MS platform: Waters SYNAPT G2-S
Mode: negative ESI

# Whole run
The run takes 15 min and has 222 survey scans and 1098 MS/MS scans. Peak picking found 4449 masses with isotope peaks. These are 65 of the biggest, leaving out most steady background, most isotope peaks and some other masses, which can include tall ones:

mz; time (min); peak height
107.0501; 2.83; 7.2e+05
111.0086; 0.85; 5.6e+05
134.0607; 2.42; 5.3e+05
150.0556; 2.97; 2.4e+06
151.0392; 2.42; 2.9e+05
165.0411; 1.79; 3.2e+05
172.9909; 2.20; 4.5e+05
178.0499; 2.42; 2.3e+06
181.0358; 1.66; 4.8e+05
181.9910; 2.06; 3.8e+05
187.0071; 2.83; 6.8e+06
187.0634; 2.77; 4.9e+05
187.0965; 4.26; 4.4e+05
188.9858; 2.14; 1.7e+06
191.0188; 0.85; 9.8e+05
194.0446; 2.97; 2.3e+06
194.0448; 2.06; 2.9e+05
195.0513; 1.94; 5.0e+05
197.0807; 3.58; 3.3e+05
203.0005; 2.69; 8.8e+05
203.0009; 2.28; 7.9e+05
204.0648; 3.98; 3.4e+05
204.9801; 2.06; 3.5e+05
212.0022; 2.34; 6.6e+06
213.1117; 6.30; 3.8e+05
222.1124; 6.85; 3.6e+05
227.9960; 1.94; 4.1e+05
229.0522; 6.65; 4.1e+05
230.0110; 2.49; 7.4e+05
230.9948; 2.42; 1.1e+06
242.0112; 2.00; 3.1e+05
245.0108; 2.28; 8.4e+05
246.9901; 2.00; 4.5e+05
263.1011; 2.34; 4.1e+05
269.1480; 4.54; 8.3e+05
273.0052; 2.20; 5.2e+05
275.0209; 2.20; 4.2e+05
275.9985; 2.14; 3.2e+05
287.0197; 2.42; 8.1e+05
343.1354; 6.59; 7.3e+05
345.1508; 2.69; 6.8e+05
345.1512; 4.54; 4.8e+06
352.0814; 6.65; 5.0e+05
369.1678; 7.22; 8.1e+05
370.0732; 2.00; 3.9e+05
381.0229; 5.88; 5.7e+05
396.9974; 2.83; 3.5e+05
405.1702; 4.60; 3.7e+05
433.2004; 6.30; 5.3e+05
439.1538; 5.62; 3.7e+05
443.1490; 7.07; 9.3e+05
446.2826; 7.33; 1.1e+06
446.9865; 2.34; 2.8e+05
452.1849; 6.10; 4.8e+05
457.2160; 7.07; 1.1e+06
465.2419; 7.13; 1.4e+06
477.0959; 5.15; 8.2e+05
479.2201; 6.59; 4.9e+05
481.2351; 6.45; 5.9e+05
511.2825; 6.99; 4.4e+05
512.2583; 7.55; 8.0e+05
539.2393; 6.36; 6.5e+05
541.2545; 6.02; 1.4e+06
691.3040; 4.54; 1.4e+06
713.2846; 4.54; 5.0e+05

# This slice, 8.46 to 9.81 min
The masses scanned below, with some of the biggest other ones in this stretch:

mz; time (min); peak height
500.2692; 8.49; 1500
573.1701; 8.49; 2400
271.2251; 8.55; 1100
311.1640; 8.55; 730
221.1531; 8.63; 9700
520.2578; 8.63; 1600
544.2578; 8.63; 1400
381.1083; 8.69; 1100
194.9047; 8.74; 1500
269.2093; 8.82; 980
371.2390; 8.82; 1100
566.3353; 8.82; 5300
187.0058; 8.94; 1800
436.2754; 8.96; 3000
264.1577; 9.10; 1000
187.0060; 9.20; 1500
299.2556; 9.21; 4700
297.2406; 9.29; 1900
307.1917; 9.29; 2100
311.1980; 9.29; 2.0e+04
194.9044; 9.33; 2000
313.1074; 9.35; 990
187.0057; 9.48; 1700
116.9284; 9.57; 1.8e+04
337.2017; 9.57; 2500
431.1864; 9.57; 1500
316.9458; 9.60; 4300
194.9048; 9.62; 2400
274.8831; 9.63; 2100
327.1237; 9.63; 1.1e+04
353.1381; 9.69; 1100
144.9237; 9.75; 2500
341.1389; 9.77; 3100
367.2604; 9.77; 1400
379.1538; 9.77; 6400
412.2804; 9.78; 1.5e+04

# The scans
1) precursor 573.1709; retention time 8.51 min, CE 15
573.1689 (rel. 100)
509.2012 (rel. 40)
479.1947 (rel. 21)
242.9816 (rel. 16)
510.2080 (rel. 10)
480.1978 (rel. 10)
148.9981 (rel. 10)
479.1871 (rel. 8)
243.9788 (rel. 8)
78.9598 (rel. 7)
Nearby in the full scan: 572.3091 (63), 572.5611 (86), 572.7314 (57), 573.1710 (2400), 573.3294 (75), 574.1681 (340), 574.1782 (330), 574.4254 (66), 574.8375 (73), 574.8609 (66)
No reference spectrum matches. Formula: undetermined.

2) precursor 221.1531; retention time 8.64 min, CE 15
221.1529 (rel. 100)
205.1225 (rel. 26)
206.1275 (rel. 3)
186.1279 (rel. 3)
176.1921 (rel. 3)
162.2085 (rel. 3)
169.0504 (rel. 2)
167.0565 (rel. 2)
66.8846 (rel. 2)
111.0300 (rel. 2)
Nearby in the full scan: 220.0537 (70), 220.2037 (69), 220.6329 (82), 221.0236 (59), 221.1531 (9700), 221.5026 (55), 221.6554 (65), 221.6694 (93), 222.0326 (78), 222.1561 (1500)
C14H21O2-; most likely C14H22O2 as [M-H]-. No structure assigned. A better scan would help confirm this. Estimated probability 0.77.
Peak assignments:
205.1225 C13H17O2- (CH4 lost)
221.1529 C14H21O2- precursor
Candidates for C14H22O2 [M-H]-, with the chance of each:
2,5-Di-tert-butylhydroquinone, CC(C)(C)c1cc(O)c(C(C)(C)C)cc1O: 0.29
2,6-Di-tert-butylhydroquinone, CC(C)(C)c1cc(O)cc(C(C)(C)C)c1O: 0.10
4-heptyl-2-methoxyphenol, CCCCCCCc1ccc(O)c(OC)c1: 0.04
not listed: 0.57

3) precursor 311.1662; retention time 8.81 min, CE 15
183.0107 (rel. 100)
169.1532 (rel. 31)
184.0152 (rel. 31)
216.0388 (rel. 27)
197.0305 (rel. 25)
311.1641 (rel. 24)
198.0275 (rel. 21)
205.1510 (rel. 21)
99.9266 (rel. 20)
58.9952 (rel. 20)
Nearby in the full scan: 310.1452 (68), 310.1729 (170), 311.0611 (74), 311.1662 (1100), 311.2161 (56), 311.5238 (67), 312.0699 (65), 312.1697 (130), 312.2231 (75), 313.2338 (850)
Tentative composition C17H27O3S-. A better scan would help confirm this. Much of the strong signal is not assigned to this ion.

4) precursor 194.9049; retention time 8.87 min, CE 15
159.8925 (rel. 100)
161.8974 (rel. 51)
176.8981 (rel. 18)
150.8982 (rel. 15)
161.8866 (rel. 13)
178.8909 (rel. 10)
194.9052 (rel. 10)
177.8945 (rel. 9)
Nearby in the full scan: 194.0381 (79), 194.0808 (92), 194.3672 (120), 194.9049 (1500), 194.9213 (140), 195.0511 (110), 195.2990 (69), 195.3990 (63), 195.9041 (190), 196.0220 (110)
Likely inorganic or metal-containing ion. Estimated probability 0.80. The spectrum may be mixed.

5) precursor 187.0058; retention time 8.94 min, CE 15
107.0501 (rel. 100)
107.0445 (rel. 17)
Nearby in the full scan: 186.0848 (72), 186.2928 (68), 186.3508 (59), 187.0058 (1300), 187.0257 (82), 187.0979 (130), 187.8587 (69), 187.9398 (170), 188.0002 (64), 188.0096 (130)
C7H7O4S-; most likely C7H8O4S as [M-H]-. No structure assigned. A better scan would help confirm this. Estimated probability 0.90. The spectrum may be mixed.
Peak assignments:
107.0501 C7H7O- (SO3 lost)
Candidates for C7H8O4S [M-H]-, with the chance of each:
p-Cresol sulfate, Cc1ccc(OS(=O)(=O)O)cc1: 0.14
o-cresol sulfate, Cc1ccccc1OS(=O)(=O)O: 0.07
(2,5-dihydroxyphenyl)methanesulfinic acid, O=S(O)Cc1cc(O)ccc1O: 0.04
not listed: 0.75

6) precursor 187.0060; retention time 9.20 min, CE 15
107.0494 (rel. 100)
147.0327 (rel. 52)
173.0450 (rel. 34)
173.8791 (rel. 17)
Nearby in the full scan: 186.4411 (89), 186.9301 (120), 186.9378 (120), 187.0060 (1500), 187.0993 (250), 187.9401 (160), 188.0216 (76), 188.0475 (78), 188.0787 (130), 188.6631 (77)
Tentative composition C7H7O4S-. Much of the strong signal is not assigned to this ion. The spectrum may be mixed.

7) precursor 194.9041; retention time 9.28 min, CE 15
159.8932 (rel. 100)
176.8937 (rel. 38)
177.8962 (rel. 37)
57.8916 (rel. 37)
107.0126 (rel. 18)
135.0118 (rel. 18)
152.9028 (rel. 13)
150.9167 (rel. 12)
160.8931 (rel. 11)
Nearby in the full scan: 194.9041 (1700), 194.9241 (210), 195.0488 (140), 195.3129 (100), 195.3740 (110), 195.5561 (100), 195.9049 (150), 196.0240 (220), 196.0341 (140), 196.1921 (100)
Likely inorganic or metal-containing ion. A better scan would help confirm this. Estimated probability 0.78. The spectrum may be mixed.

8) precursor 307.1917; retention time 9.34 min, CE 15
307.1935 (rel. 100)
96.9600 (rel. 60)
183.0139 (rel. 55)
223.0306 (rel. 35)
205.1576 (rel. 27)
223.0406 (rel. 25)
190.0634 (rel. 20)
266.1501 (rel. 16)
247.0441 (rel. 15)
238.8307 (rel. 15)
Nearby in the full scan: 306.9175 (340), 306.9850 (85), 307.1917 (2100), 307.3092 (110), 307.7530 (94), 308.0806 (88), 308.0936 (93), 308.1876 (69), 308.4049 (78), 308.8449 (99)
Tentative composition C18H27O4-. A better scan would help confirm this. Much of the strong signal is not assigned to this ion.

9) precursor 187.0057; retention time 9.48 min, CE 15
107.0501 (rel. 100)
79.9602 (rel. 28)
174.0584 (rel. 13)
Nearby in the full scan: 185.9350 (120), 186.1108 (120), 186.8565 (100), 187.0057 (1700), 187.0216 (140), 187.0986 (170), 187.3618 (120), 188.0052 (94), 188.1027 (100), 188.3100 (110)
Tentative composition C7H7O4S-. Estimated probability 0.54. The spectrum may be mixed.
Peak assignments:
107.0501 C7H7O- (SO3 lost)
Candidates for C7H8O4S [M-H]-, with the chance of each:
p-Cresol sulfate, Cc1ccc(OS(=O)(=O)O)cc1: 0.41
o-cresol sulfate, Cc1ccccc1OS(=O)(=O)O: 0.04
not listed: 0.55

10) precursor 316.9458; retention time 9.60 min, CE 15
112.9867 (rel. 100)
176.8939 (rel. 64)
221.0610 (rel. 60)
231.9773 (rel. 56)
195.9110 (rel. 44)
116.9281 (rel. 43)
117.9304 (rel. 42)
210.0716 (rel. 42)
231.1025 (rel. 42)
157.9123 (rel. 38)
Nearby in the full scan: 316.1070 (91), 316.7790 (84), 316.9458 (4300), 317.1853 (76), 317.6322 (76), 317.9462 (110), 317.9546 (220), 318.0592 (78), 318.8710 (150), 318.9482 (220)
Likely inorganic or metal-containing ion. A better scan would help confirm this. Estimated probability 0.78.

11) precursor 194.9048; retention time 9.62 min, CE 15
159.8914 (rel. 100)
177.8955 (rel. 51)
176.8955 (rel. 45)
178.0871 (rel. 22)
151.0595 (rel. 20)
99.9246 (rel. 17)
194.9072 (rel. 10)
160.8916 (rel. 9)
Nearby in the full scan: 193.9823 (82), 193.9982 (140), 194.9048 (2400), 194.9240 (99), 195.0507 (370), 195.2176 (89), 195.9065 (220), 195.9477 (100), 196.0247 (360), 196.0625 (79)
Likely inorganic or metal-containing ion. A better scan would help confirm this. Estimated probability 0.78. The spectrum may be mixed.

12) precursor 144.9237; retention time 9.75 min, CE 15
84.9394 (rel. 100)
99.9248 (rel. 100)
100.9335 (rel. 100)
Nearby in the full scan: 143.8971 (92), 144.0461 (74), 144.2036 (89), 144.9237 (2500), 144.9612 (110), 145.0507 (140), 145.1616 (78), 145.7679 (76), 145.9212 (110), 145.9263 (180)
Likely inorganic or metal-containing ion. A better scan would help confirm this. Estimated probability 0.78.

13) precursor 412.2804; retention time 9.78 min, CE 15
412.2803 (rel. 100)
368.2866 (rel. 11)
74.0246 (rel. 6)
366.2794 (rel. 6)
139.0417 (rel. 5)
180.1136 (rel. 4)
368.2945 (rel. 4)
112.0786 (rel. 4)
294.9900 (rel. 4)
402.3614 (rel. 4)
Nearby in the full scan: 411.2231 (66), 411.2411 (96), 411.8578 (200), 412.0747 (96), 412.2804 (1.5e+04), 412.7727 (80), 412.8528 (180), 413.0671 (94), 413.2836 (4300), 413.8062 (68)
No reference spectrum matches. Formula: undetermined.

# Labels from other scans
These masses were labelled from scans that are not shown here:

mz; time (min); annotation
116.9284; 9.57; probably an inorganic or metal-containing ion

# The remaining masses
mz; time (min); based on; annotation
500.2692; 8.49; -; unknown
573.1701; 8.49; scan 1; unknown
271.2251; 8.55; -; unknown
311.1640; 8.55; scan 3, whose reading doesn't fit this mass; unknown
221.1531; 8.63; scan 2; probably C14H22O2 [M-H]-
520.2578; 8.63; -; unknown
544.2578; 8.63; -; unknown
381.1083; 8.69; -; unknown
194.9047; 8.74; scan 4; probably an inorganic or metal-containing ion
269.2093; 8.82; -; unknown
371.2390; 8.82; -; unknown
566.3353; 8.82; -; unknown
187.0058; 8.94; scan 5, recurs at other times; probably C7H8O4S [M-H]- (the spectrum may be mixed) (perhaps background, or a peak's tail)
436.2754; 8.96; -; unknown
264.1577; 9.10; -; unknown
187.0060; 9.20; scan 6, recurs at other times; tentatively C7H7O4S- (the spectrum may be mixed) (perhaps background, or a peak's tail)
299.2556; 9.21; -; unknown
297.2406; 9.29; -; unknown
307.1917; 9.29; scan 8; tentatively C18H27O4- (the spectrum may be mixed)
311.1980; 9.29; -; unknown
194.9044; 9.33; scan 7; probably an inorganic or metal-containing ion
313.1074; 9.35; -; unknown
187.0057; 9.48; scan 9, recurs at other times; tentatively C7H7O4S- (the spectrum may be mixed) (perhaps background, or a peak's tail)
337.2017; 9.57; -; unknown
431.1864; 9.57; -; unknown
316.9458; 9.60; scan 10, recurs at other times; probably an inorganic or metal-containing ion (perhaps background, or a peak's tail)
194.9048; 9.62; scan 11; probably an inorganic or metal-containing ion
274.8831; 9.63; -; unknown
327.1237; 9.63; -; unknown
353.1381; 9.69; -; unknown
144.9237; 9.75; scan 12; probably an inorganic or metal-containing ion
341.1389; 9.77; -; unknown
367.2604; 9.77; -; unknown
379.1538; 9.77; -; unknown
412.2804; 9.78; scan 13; unknown